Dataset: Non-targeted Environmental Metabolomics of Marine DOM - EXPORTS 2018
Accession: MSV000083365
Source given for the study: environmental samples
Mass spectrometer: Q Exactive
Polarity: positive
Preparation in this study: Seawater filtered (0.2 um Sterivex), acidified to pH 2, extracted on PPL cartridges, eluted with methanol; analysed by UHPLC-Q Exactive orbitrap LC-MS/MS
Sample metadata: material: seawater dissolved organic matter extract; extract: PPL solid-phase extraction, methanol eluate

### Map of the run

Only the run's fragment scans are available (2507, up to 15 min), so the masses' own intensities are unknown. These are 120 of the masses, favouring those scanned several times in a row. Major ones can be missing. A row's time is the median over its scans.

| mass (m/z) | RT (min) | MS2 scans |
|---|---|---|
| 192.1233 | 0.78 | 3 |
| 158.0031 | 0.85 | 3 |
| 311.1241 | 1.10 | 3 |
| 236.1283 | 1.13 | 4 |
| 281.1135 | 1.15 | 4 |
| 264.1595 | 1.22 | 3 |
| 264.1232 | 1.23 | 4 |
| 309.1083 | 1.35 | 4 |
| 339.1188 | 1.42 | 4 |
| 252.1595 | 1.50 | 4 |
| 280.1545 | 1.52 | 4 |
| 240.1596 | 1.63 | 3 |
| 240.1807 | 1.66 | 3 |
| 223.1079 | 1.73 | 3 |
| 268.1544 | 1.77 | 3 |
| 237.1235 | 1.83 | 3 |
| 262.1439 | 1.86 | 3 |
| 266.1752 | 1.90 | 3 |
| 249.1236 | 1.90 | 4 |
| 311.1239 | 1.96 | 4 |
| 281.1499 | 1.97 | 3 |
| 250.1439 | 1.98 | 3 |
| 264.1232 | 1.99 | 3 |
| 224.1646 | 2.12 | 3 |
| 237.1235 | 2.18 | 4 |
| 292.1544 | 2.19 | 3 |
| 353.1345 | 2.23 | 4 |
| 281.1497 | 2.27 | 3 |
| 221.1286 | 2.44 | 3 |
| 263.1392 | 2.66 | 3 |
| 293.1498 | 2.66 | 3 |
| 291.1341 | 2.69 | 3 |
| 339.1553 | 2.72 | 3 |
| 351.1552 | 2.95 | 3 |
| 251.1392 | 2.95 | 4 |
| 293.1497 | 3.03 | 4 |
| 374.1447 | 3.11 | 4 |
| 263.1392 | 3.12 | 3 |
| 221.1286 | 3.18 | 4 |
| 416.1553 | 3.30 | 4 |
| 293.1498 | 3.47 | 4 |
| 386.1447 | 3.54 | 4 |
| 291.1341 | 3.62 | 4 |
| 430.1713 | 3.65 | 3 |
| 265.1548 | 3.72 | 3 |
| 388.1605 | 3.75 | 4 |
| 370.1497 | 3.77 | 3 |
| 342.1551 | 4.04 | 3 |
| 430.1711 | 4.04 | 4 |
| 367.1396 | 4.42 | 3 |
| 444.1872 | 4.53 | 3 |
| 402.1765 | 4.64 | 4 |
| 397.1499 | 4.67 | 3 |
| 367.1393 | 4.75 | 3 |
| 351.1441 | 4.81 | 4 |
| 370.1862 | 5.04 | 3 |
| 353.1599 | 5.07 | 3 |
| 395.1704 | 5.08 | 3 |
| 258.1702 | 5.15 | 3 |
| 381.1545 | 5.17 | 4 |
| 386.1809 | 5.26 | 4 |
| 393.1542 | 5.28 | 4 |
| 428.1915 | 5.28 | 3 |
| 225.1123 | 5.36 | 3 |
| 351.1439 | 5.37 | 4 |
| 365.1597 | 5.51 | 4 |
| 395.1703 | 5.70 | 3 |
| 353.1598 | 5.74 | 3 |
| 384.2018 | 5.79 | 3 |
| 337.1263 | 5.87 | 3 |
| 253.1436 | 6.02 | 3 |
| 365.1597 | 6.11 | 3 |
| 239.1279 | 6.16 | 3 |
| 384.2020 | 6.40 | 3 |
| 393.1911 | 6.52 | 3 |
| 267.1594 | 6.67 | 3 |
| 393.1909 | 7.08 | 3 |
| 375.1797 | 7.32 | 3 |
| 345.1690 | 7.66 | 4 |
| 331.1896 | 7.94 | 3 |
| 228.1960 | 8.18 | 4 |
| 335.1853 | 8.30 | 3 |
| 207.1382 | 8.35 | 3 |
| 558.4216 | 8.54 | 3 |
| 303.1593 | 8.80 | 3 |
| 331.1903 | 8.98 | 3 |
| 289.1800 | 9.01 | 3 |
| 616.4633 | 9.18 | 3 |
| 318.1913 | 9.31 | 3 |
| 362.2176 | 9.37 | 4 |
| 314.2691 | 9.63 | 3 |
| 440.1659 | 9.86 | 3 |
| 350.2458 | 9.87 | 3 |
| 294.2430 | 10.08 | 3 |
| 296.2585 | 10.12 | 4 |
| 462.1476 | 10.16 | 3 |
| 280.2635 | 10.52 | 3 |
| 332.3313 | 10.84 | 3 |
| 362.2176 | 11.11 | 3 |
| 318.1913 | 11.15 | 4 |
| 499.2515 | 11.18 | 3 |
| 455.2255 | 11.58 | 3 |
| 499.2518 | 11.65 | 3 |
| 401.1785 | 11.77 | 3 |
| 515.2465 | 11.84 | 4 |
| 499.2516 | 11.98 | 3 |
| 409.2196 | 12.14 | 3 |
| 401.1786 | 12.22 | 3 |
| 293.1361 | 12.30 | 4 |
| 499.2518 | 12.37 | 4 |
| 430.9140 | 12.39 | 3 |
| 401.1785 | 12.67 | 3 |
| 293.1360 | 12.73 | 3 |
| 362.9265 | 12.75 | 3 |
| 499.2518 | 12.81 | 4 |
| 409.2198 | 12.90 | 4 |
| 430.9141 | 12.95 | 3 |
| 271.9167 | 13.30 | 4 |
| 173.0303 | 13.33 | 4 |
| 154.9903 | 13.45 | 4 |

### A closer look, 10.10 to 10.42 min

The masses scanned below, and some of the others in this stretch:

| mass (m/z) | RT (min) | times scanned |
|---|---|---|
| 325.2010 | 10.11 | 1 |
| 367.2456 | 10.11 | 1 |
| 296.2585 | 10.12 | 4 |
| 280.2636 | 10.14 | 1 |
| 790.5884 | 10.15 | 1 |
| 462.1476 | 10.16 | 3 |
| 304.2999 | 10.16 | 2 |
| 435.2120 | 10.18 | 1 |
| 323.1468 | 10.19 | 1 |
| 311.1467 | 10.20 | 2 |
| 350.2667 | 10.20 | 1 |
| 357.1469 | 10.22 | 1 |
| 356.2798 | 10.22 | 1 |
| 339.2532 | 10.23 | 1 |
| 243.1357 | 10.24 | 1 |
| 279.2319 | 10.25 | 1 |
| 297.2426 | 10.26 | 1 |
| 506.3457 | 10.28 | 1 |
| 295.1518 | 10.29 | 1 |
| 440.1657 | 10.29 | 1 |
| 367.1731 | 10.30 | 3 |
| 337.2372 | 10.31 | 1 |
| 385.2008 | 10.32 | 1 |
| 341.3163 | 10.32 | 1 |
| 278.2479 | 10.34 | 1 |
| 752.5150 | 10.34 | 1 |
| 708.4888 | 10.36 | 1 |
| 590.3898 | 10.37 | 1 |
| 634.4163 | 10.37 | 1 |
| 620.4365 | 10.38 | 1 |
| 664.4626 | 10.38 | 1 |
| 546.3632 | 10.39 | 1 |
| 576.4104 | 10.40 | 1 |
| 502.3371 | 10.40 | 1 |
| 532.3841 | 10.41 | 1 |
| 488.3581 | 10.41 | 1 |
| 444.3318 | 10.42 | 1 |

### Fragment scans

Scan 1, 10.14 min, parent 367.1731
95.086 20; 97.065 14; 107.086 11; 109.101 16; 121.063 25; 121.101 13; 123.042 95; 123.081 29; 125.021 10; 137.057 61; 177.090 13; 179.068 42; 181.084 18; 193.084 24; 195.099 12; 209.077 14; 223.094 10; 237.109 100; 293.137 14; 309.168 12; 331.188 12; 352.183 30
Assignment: Best ion formula, uncertain: C17H28NaO7+.
Peak assignments:
- 95.086 = C7H11+
- 97.065 = C6H9O+
- 107.086 = C8H11+
- 109.101 = C8H13+
- 121.063 = C6H10NaO+
- 121.101 = C9H13+
- 123.042 = C5H8NaO2+
- 125.021 = C4H6NaO3+
- 137.057 = C6H10NaO2+
- 177.090 = C9H14NaO2+ loss of C8H14O5
- 179.068 = C8H12NaO3+ loss of C9H16O4
- 181.084 = C8H14NaO3+ loss of C9H14O4
- 193.084 = C9H14NaO3+ loss of C8H14O4
- 195.099 = C9H16NaO3+ loss of C8H12O4
- 223.094 = C10H16NaO4+ loss of C7H12O3
- 237.109 = C11H18NaO4+ loss of C6H10O3
- 293.137 = C14H22NaO5+ loss of C3H6O2
- 309.168 = C15H26NaO5+ loss of C2H2O2

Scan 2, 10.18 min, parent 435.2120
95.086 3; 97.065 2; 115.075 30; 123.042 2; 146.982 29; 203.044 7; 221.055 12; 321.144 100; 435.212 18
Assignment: C18H37NaO8P+; most likely C18H37O8P as [M+Na]+. No structure assigned.
Peak assignments:
- 115.075 = C6H11O2+
- 146.982 = C2H5NaO4P+
- 203.044 = C6H13NaO4P+
- 221.055 = C6H15NaO5P+
- 321.144 = C12H27NaO6P+ loss of C6H10O2
- 435.212 = C18H37NaO8P+ precursor
Candidates for C18H37O8P [M+Na]+, with the chance of each:
- bis(2-butoxyethyl) 2-(4-oxobutoxy)ethyl phosphate, CCCCOCCOP(=O)(OCCOCCCC)OCCOCCCC=O, p=11%
- CCCCOCCOP(=O)(OCCOCCCC)OCCOC(=O)CCC (in silico), p=8%
- CCCCOCCOP(=O)(OCCOCCCC)OCCOC(=O)C(C)C (in silico), p=3%
- not listed, p=78%

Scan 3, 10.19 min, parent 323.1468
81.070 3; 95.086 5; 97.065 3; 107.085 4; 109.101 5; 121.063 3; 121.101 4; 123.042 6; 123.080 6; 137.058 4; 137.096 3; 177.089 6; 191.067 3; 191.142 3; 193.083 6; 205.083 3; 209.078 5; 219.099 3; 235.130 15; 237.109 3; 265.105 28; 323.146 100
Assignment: C15H24NaO6+; most likely C15H24O6 as [M+Na]+. No structure assigned.
Peak assignments:
- 81.070 = C6H9+
- 95.086 = C7H11+
- 97.065 = C6H9O+
- 107.085 = C8H11+
- 109.101 = C8H13+
- 121.063 = C6H10NaO+
- 121.101 = C9H13+
- 123.042 = C5H8NaO2+
- 137.058 = C6H10NaO2+ loss of C9H14O4
- 137.096 = C9H13O+ loss of C6H11NaO5
- 177.089 = C9H14NaO2+ loss of C6H10O4
- 191.067 = C9H12NaO3+ loss of C6H12O3
- 191.142 = C13H19O+ loss of C2H5NaO5
- 193.083 = C9H14NaO3+ loss of C6H10O3
- 205.083 = C10H14NaO3+ loss of C5H10O3
- 209.078 = C9H14NaO4+ loss of C6H10O2
- 219.099 = C11H16NaO3+ loss of C4H8O3
- 235.130 = C12H20NaO3+ loss of C3H4O3
- 265.105 = C12H18NaO5+ loss of C3H6O
- 323.146 = C15H24NaO6+ precursor

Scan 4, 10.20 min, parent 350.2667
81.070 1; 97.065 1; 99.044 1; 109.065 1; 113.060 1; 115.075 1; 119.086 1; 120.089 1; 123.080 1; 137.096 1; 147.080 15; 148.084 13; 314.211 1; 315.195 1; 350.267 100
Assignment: Ion formula C19H37NNaO3+; adduct and structure open. This ion alone may not settle the call.
Peak assignments:
- 97.065 = C6H9O+
- 109.065 = C7H9O+
- 113.060 = C6H9O2+
- 119.086 = C9H11+
- 147.080 = C10H11O+
- 350.267 = C19H37NNaO3+ precursor

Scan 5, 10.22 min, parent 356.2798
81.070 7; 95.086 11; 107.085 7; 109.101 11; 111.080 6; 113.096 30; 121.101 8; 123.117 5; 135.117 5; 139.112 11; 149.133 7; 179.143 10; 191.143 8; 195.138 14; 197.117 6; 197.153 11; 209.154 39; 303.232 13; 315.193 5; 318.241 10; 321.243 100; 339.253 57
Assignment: C20H38NO4+; most likely C20H34O4 as [M+NH4]+. No structure assigned.
Peak assignments:
- 81.070 = C6H9+
- 95.086 = C7H11+
- 107.085 = C8H11+
- 109.101 = C8H13+
- 111.080 = C7H11O+
- 113.096 = C7H13O+
- 121.101 = C9H13+
- 123.117 = C9H15+
- 135.117 = C10H15+
- 139.112 = C9H15O+
- 149.133 = C11H17+
- 179.143 = C12H19O+ loss of C8H19NO3
- 191.143 = C13H19O+
- 195.138 = C12H19O2+ loss of C8H19NO2
- 197.117 = C11H17O3+ loss of C9H21NO
- 197.153 = C12H21O2+ loss of C8H17NO2
- 209.154 = C13H21O2+ loss of C7H17NO2
- 303.232 = C20H31O2+ loss of 2 H2O + NH3
- 321.243 = C20H33O3+ loss of H2O + NH3
- 339.253 = C20H35O4+ loss of NH3

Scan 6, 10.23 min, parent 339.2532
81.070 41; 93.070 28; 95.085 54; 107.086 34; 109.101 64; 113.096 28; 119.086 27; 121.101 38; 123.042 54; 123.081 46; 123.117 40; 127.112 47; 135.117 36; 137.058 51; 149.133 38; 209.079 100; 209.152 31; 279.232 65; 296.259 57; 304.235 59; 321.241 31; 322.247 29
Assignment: Appears at about the same time as scan 5, and the two masses fit one molecule, C20H34O4, as [M+NH4]+ there and [M+H]+ here. That would make the ion C20H35O4+.
Peak assignments:
- 81.070 = C6H9+
- 93.070 = C7H9+
- 95.085 = C7H11+
- 107.086 = C8H11+
- 109.101 = C8H13+
- 113.096 = C7H13O+
- 119.086 = C9H11+
- 121.101 = C9H13+
- 123.117 = C9H15+
- 127.112 = C8H15O+
- 135.117 = C10H15+
- 149.133 = C11H17+ loss of C9H18O4
- 279.232 = C18H31O2+ loss of C2H4O2

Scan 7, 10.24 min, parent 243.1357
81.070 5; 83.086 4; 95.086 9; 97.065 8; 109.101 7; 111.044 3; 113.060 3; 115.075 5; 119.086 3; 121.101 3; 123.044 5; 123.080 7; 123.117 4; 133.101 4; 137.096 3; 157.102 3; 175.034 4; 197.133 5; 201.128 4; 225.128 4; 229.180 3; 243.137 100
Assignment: Tentatively 2,6-Di-tert-butyl-1,4-benzoquinone, CC(C)(C)C1=CC(=O)C=C(C(C)(C)C)C1=O (C14H20O2, [M+Na]+). This ion alone may not settle the call.
Peak assignments:
- 81.070 = C6H9+ loss of C8H11NaO2
- 83.086 = C6H11+ loss of C8H9NaO2
- 95.086 = C7H11+ loss of C7H9NaO2
- 97.065 = C6H9O+ loss of C8H11NaO
- 109.101 = C8H13+ loss of C6H7NaO2
- 111.044 = C6H7O2+ loss of C8H13Na
- 113.060 = C6H9O2+ loss of C8H11Na
- 115.075 = C6H11O2+ loss of C8H9Na
- 119.086 = C9H11+ loss of C5H9NaO2
- 121.101 = C9H13+ loss of C5H7NaO2
- 123.044 = C7H7O2+ loss of C7H13Na
- 123.117 = C9H15+ loss of C5H5NaO2
- 133.101 = C10H13+ loss of C4H7NaO2
- 137.096 = C9H13O+ loss of C5H7NaO
- 157.102 = C12H13+
- 201.128 = C14H17O+
- 243.137 = C14H20NaO2+ precursor

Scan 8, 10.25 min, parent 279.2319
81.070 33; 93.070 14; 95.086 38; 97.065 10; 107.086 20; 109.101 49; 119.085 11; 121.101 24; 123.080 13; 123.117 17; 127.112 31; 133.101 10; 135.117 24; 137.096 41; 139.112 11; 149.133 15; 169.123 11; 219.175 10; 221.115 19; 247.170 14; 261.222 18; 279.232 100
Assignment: Ion formula C18H31O2+; adduct and structure open. Class: Fatty Acyls.
Peak assignments:
- 81.070 = C6H9+ loss of C12H22O2
- 93.070 = C7H9+ loss of C11H22O2
- 95.086 = C7H11+ loss of C11H20O2
- 97.065 = C6H9O+ loss of C12H22O
- 107.086 = C8H11+ loss of C10H20O2
- 109.101 = C8H13+ loss of C10H18O2
- 119.085 = C9H11+ loss of C9H20O2
- 121.101 = C9H13+ loss of C9H18O2
- 123.117 = C9H15+ loss of C9H16O2
- 127.112 = C8H15O+ loss of C10H16O
- 133.101 = C10H13+ loss of C8H18O2
- 135.117 = C10H15+ loss of C8H16O2
- 137.096 = C9H13O+ loss of C9H18O
- 139.112 = C9H15O+ loss of C9H16O
- 149.133 = C11H17+ loss of C7H14O2
- 169.123 = C10H17O2+ loss of C8H14
- 219.175 = C15H23O+ loss of C3H8O
- 261.222 = C18H29O+ loss of H2O
- 279.232 = C18H31O2+ precursor

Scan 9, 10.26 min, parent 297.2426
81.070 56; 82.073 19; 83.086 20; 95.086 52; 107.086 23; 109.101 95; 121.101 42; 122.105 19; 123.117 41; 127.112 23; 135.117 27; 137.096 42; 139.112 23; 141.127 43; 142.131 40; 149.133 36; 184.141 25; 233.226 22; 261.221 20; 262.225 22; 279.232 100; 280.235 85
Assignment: C18H33O3+; most likely C18H32O3 as [M+H]+. No structure assigned.
Peak assignments:
- 81.070 = C6H9+
- 83.086 = C6H11+
- 95.086 = C7H11+
- 107.086 = C8H11+ loss of C10H22O3
- 109.101 = C8H13+ loss of C10H20O3
- 121.101 = C9H13+ loss of C9H20O3
- 123.117 = C9H15+ loss of C9H18O3
- 127.112 = C8H15O+ loss of C10H18O2
- 135.117 = C10H15+ loss of C8H18O3
- 137.096 = C9H13O+ loss of C9H20O2
- 139.112 = C9H15O+ loss of C9H18O2
- 141.127 = C9H17O+ loss of C9H16O2
- 149.133 = C11H17+ loss of C7H16O3
- 233.226 = C17H29+ loss of CH2O2 + H2O
- 261.221 = C18H29O+ loss of 2 H2O
- 279.232 = C18H31O2+ loss of H2O

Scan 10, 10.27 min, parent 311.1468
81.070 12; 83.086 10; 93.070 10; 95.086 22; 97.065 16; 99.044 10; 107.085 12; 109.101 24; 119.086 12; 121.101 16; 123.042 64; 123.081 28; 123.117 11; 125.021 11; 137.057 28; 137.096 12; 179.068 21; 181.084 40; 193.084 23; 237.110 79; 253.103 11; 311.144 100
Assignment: Low-mass fragments fit 123.117 C9H15+, 121.101 C9H13+, 119.086 C9H11+, 109.101 C8H13+, 107.085 C8H11+, 99.044 C5H7O2+, 97.065 C6H9O+, 95.086 C7H11+, 93.070 C7H9+, 83.086 C6H11+, 81.070 C6H9+. Candidate ion formulas, none certain: C14H24NaO6+, score 0.13.

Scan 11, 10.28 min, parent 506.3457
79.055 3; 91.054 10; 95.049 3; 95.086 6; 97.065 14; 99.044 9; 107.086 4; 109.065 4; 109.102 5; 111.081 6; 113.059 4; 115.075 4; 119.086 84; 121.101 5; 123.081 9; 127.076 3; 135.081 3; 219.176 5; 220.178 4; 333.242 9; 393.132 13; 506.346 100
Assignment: Best ion formula, uncertain: C27H49NNaO6+. This ion alone may not settle the call.
Peak assignments:
- 91.054 = C7H7+
- 95.086 = C7H11+
- 97.065 = C6H9O+
- 99.044 = C5H7O2+
- 107.086 = C8H11+
- 109.065 = C7H9O+
- 109.102 = C8H13+
- 111.081 = C7H11O+
- 113.059 = C6H9O2+
- 115.075 = C6H11O2+
- 119.086 = C9H11+
- 121.101 = C9H13+
- 127.076 = C7H11O2+
- 333.242 = C21H33O3+
- 506.346 = C27H49NNaO6+ precursor

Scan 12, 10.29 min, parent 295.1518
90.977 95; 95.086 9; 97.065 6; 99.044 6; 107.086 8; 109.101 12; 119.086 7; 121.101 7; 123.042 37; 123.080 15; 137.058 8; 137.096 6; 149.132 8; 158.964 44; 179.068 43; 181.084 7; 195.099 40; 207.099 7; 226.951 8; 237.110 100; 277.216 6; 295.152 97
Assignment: Best ion formula, uncertain: C14H24NaO5+.
Peak assignments:
- 95.086 = C7H11+
- 97.065 = C6H9O+ loss of C8H15NaO4
- 99.044 = C5H7O2+ loss of C9H17NaO3
- 107.086 = C8H11+ loss of C6H13NaO5
- 109.101 = C8H13+ loss of C6H11NaO5
- 119.086 = C9H11+
- 121.101 = C9H13+ loss of C5H11NaO5
- 123.042 = C5H8NaO2+ loss of C9H16O3
- 137.058 = C6H10NaO2+ loss of C8H14O3
- 137.096 = C9H13O+ loss of C5H11NaO4
- 149.132 = C11H17+ loss of C3H7NaO5
- 179.068 = C8H12NaO3+ loss of C6H12O2
- 181.084 = C8H14NaO3+ loss of C6H10O2
- 195.099 = C9H16NaO3+ loss of C5H8O2
- 207.099 = C10H16NaO3+ loss of C4H8O2
- 237.110 = C11H18NaO4+ loss of C3H6O
- 295.152 = C14H24NaO5+ precursor

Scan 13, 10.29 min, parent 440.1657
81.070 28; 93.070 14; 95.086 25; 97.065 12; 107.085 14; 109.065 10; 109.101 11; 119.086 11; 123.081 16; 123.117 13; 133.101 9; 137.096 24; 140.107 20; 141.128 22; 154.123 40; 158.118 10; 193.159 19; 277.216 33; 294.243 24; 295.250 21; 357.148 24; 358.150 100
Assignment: Low-mass fragments fit 158.118 C8H16NO2+, 154.123 C9H16NO+, 141.128 C9H17O+, 137.096 C9H13O+, 133.101 C10H13+, 123.117 C9H15+, 119.086 C9H11+, 109.101 C8H13+, 109.065 C7H9O+, 107.085 C8H11+, 97.065 C6H9O+, 95.086 C7H11+, 93.070 C7H9+, 81.070 C6H9+.

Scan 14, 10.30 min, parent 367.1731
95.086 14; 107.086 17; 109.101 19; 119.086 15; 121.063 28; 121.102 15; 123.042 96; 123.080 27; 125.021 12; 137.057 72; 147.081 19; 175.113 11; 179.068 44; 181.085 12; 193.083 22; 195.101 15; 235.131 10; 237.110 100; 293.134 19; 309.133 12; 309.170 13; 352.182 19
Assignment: C17H28NaO7+; most likely C17H28O7 as [M+Na]+. No structure assigned.
Peak assignments:
- 95.086 = C7H11+
- 107.086 = C8H11+
- 109.101 = C8H13+
- 119.086 = C9H11+
- 121.063 = C6H10NaO+
- 121.102 = C9H13+
- 123.042 = C5H8NaO2+
- 125.021 = C4H6NaO3+
- 137.057 = C6H10NaO2+
- 147.081 = C10H11O+
- 179.068 = C8H12NaO3+ loss of C9H16O4
- 193.083 = C9H14NaO3+ loss of C8H14O4
- 235.131 = C12H20NaO3+ loss of C5H8O4
- 237.110 = C11H18NaO4+ loss of C6H10O3
- 309.170 = C17H25O5+

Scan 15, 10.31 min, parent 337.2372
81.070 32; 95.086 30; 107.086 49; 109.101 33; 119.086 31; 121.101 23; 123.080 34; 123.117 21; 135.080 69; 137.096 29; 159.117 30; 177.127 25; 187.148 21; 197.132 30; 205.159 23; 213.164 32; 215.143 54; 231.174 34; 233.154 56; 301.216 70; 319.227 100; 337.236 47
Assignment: Ion formula C20H33O4+; adduct and structure open.
Peak assignments:
- 81.070 = C6H9+
- 95.086 = C7H11+
- 107.086 = C8H11+
- 109.101 = C8H13+
- 119.086 = C9H11+
- 121.101 = C9H13+
- 123.117 = C9H15+
- 135.080 = C9H11O+
- 137.096 = C9H13O+
- 159.117 = C12H15+ loss of C8H18O4
- 177.127 = C12H17O+ loss of C8H16O3
- 187.148 = C14H19+ loss of C6H14O4
- 205.159 = C14H21O+ loss of C6H12O3
- 231.174 = C16H23O+ loss of C4H10O3
- 233.154 = C15H21O2+ loss of C5H12O2
- 301.216 = C20H29O2+ loss of 2 H2O
- 319.227 = C20H31O3+ loss of H2O
- 337.236 = C20H33O4+ precursor

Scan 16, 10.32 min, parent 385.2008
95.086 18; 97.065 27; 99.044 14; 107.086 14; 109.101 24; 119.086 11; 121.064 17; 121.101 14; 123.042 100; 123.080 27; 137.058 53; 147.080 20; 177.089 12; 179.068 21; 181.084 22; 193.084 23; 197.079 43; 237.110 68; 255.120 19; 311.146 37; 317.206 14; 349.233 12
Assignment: Best ion formula, uncertain: C23H29O5+. This ion alone may not settle the call. Some main peaks are unassigned, so the spectrum may be mixed.

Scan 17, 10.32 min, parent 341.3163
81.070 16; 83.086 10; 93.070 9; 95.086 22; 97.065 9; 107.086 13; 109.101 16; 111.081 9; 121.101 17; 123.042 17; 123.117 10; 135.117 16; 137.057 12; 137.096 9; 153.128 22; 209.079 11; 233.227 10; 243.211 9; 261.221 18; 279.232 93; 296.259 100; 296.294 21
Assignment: Best ion formula, uncertain: C20H41N2O2+. A better scan would help confirm this.
Peak assignments:
- 81.070 = C6H9+
- 83.086 = C6H11+
- 93.070 = C7H9+
- 95.086 = C7H11+
- 97.065 = C6H9O+
- 107.086 = C8H11+
- 109.101 = C8H13+
- 111.081 = C7H11O+
- 121.101 = C9H13+
- 123.117 = C9H15+
- 135.117 = C10H15+
- 137.096 = C9H13O+
- 153.128 = C10H17O+ loss of C10H24N2O
- 233.227 = C17H29+
- 296.259 = C18H34NO2+ loss of C2H7N
- 296.294 = C19H38NO+ loss of CH3NO
Candidates for C20H40N2O2 [M+H]+, with the chance of each:
- CC(C)CCC(CC(=O)NCCCN(C)C)C1CCOC(C)(C)C1, p=32%
- not listed, p=68%

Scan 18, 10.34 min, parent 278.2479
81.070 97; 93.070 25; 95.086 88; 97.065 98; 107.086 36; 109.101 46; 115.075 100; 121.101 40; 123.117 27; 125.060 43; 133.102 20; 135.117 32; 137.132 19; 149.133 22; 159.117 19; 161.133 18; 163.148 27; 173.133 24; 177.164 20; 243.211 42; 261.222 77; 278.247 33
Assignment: Ion formula C18H32NO+; adduct and structure open.
Peak assignments:
- 81.070 = C6H9+ loss of C12H23NO
- 93.070 = C7H9+ loss of C11H23NO
- 95.086 = C7H11+ loss of C11H21NO
- 97.065 = C6H9O+ loss of C12H23N
- 107.086 = C8H11+ loss of C10H21NO
- 109.101 = C8H13+ loss of C10H19NO
- 121.101 = C9H13+ loss of C9H19NO
- 123.117 = C9H15+ loss of C9H17NO
- 133.102 = C10H13+ loss of C8H19NO
- 135.117 = C10H15+ loss of C8H17NO
- 137.132 = C10H17+ loss of C8H15NO
- 149.133 = C11H17+ loss of C7H15NO
- 161.133 = C12H17+ loss of C6H15NO
- 163.148 = C12H19+ loss of C6H13NO
- 177.164 = C13H21+ loss of C5H11NO
- 243.211 = C18H27+ loss of H2O + NH3
- 261.222 = C18H29O+ loss of NH3
- 278.247 = C18H32NO+ precursor

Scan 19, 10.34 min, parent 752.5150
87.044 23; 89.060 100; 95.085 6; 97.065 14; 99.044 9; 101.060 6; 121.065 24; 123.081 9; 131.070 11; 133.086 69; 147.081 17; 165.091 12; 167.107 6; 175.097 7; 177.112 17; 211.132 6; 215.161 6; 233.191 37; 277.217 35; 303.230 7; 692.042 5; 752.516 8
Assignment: Tentatively CC(C)(C)CC(C)(C)c1ccc(OCCOCCOCCOCCOCCOCCOCCOCCOCCOCCOCCOCCO)cc1 (C38H70O13, [M+NH4]+).
Peak assignments:
- 87.044 = C4H7O2+
- 89.060 = C4H9O2+
- 95.085 = C7H11+
- 97.065 = C6H9O+
- 99.044 = C5H7O2+
- 101.060 = C5H9O2+
- 121.065 = C8H9O+
- 131.070 = C6H11O3+
- 133.086 = C6H13O3+
- 147.081 = C10H11O+
- 165.091 = C10H13O2+
- 167.107 = C10H15O2+
- 175.097 = C8H15O4+
- 177.112 = C8H17O4+
- 211.132 = C12H19O3+
- 233.191 = C16H25O+
- 277.217 = C18H29O2+
- 752.516 = C38H74NO13+ precursor
Candidates for C38H70O13 [M+NH4]+, with the chance of each:
- CC(C)(C)CC(C)(C)c1ccc(OCCOCCOCCOCCOCCOCCOCCOCCOCCOCCOCCOCCO)cc1, p=57%
- CCCCCCCCc1ccc(OCCOCCOCCOCCOCCOCCOCCOCCOCCOCCOCCOCCO)cc1, p=8%
- not listed, p=35%

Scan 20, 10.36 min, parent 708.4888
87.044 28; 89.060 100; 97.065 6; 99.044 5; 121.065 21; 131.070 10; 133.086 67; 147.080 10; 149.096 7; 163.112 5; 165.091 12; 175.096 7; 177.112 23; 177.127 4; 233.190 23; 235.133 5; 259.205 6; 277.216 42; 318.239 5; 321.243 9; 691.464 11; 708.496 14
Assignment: Tentatively Octoxynol-11, CC(C)(C)CC(C)(C)c1ccc(OCCOCCOCCOCCOCCOCCOCCOCCOCCOCCOCCO)cc1 (C36H66O12, [M+NH4]+).
Peak assignments:
- 87.044 = C4H7O2+
- 89.060 = C4H9O2+
- 97.065 = C6H9O+
- 99.044 = C5H7O2+
- 121.065 = C8H9O+
- 131.070 = C6H11O3+
- 133.086 = C6H13O3+
- 147.080 = C10H11O+
- 149.096 = C10H13O+
- 163.112 = C11H15O+
- 165.091 = C10H13O2+
- 175.096 = C8H15O4+
- 177.112 = C8H17O4+
- 177.127 = C12H17O+
- 233.190 = C16H25O+
- 235.133 = C14H19O3+
- 259.205 = C18H27O+
- 277.216 = C18H29O2+
- 321.243 = C20H33O3+
- 691.464 = C36H67O12+ loss of NH3
- 708.496 = C36H70NO12+ precursor
Candidates for C36H66O12 [M+NH4]+, with the chance of each:
- Octoxynol-11, CC(C)(C)CC(C)(C)c1ccc(OCCOCCOCCOCCOCCOCCOCCOCCOCCOCCOCCO)cc1, p=57%
- CCCCCCCCc1ccc(OCCOCCOCCOCCOCCOCCOCCOCCOCCOCCOCCO)cc1, p=8%
- not listed, p=35%

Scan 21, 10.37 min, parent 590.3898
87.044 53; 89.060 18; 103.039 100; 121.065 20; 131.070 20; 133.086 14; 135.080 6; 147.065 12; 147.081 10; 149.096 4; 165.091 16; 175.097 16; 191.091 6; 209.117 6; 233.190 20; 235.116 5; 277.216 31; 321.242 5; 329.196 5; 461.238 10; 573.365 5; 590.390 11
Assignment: C30H56NO10+; most likely C30H52O10 as [M+NH4]+. No structure assigned.
Peak assignments:
- 87.044 = C4H7O2+
- 89.060 = C4H9O2+
- 103.039 = C4H7O3+
- 121.065 = C8H9O+
- 131.070 = C6H11O3+
- 133.086 = C6H13O3+
- 135.080 = C9H11O+
- 147.065 = C6H11O4+
- 147.081 = C10H11O+
- 165.091 = C10H13O2+
- 175.097 = C8H15O4+
- 191.091 = C8H15O5+
- 209.117 = C12H17O3+
- 233.190 = C16H25O+
- 277.216 = C18H29O2+
- 321.242 = C20H33O3+
- 329.196 = C17H29O6+
- 461.238 = C22H37O10+ loss of C8H19N
- 573.365 = C30H53O10+ loss of NH3
- 590.390 = C30H56NO10+ precursor
Candidates for C30H52O10 [M+NH4]+, with the chance of each:
- CC(C)(C)CC(C)(C)c1ccc(OCCOCCOCCOCCOCCOCCOCCOCC(=O)O)cc1 (in silico), p=18%
- CCCCCCCCc1ccc(OCCOCCOCCOCCOCCOCCOCCOCC(=O)O)cc1, p=7%
- not listed, p=75%

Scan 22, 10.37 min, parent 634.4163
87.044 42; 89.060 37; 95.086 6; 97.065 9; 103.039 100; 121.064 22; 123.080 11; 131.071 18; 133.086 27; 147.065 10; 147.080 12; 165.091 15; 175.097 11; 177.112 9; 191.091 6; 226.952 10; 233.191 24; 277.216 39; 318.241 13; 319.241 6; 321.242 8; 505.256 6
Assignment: C32H60NO11+; most likely C32H56O11 as [M+NH4]+. No structure assigned. Class: Benzene and substituted derivatives.
Peak assignments:
- 87.044 = C4H7O2+
- 89.060 = C4H9O2+
- 95.086 = C7H11+
- 97.065 = C6H9O+
- 103.039 = C4H7O3+
- 121.064 = C8H9O+
- 131.071 = C6H11O3+
- 133.086 = C6H13O3+
- 147.065 = C6H11O4+
- 147.080 = C10H11O+
- 165.091 = C10H13O2+
- 175.097 = C8H15O4+
- 177.112 = C8H17O4+
- 191.091 = C8H15O5+
- 233.191 = C16H25O+
- 277.216 = C18H29O2+
- 319.241 = C24H31+
- 321.242 = C20H33O3+
Candidates for C32H56O11 [M+NH4]+, with the chance of each:
- CC(C)(C)CC(C)(C)c1ccc(OCCOCCOCCOCCOCCOCCOCCOCCOCC(=O)O)cc1 (in silico), p=9%
- CCCCCCCCc1ccccc1OCCOCCOCCOCCOCCOCCOCCOCCOCC(=O)O, p=6%
- CCCCCCCCc1ccc(OCCOCCOCCOCCOCCOCCOCCOCCOCC(=O)O)cc1, p=3%
- not listed, p=82%

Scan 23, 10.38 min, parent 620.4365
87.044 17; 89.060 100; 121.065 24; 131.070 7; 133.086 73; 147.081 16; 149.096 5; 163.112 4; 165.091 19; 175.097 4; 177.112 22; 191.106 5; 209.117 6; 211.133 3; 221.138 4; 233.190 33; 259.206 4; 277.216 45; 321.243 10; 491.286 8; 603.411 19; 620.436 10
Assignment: Level 3: related to the [M+NH4]+ ion of Nonoxynol-9, CCCCCCCCCc1ccc(OCCOCCOCCOCCOCCOCCOCCOCCOCCO)cc1, with -CH2 (-14.0157 Da). Ion C32H62NO10+, neutral C32H58O10. Probably one CH2 fewer (demethylated form or lower homolog); the site is not known. Treat the relationship as a lead only.
Peak assignments:
- 87.044 = C4H7O2+
- 89.060 = C4H9O2+
- 121.065 = C8H9O+
- 131.070 = C6H11O3+
- 133.086 = C6H13O3+
- 147.081 = C10H11O+
- 149.096 = C10H13O+
- 163.112 = C11H15O+
- 165.091 = C10H13O2+
- 175.097 = C8H15O4+
- 177.112 = C8H17O4+
- 191.106 = C12H15O2+
- 209.117 = C12H17O3+
- 211.133 = C12H19O3+
- 221.138 = C10H21O5+
- 233.190 = C16H25O+
- 259.206 = C18H27O+
- 277.216 = C18H29O2+
- 321.243 = C20H33O3+
- 491.286 = C24H43O10+ loss of C8H19N
- 603.411 = C32H59O10+ loss of NH3
- 620.436 = C32H62NO10+ precursor

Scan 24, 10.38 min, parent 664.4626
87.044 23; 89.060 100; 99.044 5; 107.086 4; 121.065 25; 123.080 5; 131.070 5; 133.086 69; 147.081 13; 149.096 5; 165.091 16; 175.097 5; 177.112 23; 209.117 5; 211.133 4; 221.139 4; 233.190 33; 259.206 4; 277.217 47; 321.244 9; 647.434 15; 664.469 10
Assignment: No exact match. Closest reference: Nonoxynol-9, CCCCCCCCCc1ccc(OCCOCCOCCOCCOCCOCCOCCOCCOCCO)cc1 ([M+NH4]+ 634.4525), shifted by +30.0106 (+CH2O). So [M+NH4]+ of C34H62O11. The scaffold is a hypothesis.
Peak assignments:
- 87.044 = C4H7O2+
- 89.060 = C4H9O2+
- 121.065 = C8H9O+
- 131.070 = C6H11O3+
- 133.086 = C6H13O3+
- 147.081 = C10H11O+
- 149.096 = C10H13O+
- 165.091 = C10H13O2+
- 175.097 = C8H15O4+
- 177.112 = C8H17O4+
- 209.117 = C12H17O3+
- 211.133 = C12H19O3+
- 221.139 = C10H21O5+
- 277.217 = C18H29O2+
- 664.469 = C34H66NO11+ precursor

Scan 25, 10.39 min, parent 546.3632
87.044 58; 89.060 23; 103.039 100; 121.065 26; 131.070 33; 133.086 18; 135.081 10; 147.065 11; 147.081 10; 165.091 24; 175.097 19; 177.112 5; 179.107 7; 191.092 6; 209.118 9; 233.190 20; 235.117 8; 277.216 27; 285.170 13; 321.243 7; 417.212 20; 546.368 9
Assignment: C28H52NO9+; most likely C28H48O9 as [M+NH4]+. No structure assigned.
Peak assignments:
- 87.044 = C4H7O2+
- 89.060 = C4H9O2+
- 103.039 = C4H7O3+
- 121.065 = C8H9O+
- 131.070 = C6H11O3+
- 133.086 = C6H13O3+
- 135.081 = C9H11O+
- 147.065 = C6H11O4+
- 147.081 = C10H11O+
- 165.091 = C10H13O2+
- 175.097 = C8H15O4+
- 177.112 = C8H17O4+
- 179.107 = C11H15O2+
- 191.092 = C8H15O5+
- 209.118 = C12H17O3+
- 233.190 = C16H25O+
- 277.216 = C18H29O2+
- 285.170 = C15H25O5+
- 321.243 = C20H33O3+
- 417.212 = C20H33O9+ loss of C8H19N
- 546.368 = C28H52NO9+ precursor
Candidates for C28H48O9 [M+NH4]+, with the chance of each:
- CC(C)(C)CC(C)(C)c1ccc(OCCOCCOCCOCCOCCOCCOCC(=O)O)cc1 (in silico), p=22%
- CCCCCCCCc1ccc(OCCOCCOCCOCCOCCOCCOCC(=O)O)cc1, p=6%
- not listed, p=72%

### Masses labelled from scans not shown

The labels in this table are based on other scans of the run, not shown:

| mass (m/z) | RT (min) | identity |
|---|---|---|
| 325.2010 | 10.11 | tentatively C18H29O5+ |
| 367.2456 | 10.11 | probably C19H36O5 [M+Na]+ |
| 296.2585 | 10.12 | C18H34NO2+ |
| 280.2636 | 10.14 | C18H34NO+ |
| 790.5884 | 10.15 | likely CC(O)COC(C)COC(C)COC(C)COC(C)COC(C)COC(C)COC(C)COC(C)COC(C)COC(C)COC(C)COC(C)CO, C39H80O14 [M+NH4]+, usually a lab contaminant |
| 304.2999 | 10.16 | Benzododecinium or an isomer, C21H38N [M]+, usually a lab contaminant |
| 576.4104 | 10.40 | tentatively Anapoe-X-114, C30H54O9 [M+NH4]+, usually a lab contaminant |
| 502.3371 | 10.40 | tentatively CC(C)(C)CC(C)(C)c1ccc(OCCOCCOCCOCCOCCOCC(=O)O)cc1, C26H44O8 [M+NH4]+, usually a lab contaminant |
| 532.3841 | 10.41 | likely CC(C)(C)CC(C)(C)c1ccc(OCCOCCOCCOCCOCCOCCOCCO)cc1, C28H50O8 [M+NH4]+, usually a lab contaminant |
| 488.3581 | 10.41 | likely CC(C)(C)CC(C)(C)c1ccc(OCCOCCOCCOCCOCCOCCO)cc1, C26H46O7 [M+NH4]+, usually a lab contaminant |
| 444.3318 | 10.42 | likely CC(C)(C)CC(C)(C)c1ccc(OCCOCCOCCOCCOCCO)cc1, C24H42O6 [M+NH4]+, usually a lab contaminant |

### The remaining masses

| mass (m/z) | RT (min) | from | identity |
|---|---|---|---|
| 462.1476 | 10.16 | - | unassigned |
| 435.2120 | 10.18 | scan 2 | probably C18H37O8P [M+Na]+ |
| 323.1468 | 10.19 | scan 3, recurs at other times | probably C15H24O6 [M+Na]+ (perhaps background, or a peak's tail) |
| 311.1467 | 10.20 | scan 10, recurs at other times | unassigned (perhaps background, or a peak's tail) |
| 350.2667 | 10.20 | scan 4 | probably C19H37NNaO3+ |
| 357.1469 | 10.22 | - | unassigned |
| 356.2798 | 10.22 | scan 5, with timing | probably [M+NH4]+ of the molecule that gives 339.2532 (C20H34O4) |
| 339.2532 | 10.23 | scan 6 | probably C20H34O4 [M+H]+ |
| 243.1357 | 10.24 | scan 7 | tentatively 2,6-Di-tert-butyl-1,4-benzoquinone, C14H20O2 [M+Na]+, usually a lab contaminant |
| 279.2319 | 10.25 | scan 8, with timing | probably [M+H-H2O]+ of the molecule that gives 297.2426 (C18H32O3) |
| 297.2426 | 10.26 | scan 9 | probably C18H32O3 [M+H]+ |
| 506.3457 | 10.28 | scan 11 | tentatively C27H49NNaO6+ |
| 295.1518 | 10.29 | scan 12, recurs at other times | tentatively C14H24NaO5+ (perhaps background, or a peak's tail) |
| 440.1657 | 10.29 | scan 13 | unassigned |
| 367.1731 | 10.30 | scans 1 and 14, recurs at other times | probably C17H28O7 [M+Na]+ (perhaps background, or a peak's tail) |
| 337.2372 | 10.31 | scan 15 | C20H33O4+ |
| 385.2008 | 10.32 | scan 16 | tentatively C23H29O5+ (the spectrum may be mixed) |
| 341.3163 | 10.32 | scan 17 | tentatively C20H41N2O2+ |
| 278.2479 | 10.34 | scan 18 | C18H32NO+ |
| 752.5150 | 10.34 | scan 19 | tentatively CC(C)(C)CC(C)(C)c1ccc(OCCOCCOCCOCCOCCOCCOCCOCCOCCOCCOCCOCCO)cc1, C38H70O13 [M+NH4]+, usually a lab contaminant |
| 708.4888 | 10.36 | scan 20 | tentatively Octoxynol-11, C36H66O12 [M+NH4]+, usually a lab contaminant |
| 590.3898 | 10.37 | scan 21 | probably C30H52O10 [M+NH4]+ |
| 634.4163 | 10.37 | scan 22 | probably C32H56O11 [M+NH4]+ |
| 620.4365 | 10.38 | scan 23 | probably C32H58O10 [M+NH4]+, in a PEG-type series, so probably a contaminant |
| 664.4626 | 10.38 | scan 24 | probably C34H62O11 [M+NH4]+, in a PEG-type series, so probably a contaminant |
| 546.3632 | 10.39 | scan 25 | probably C28H48O9 [M+NH4]+ |

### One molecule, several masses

- At 10.23 min, 2 masses probably come from one molecule, C20H34O4: 339.2532 [M+H]+ and 356.2798 [M+NH4]+.
- At 10.26 min, 2 masses probably come from one molecule, C18H32O3: 297.2426 [M+H]+ and 279.2319 [M+H-H2O]+.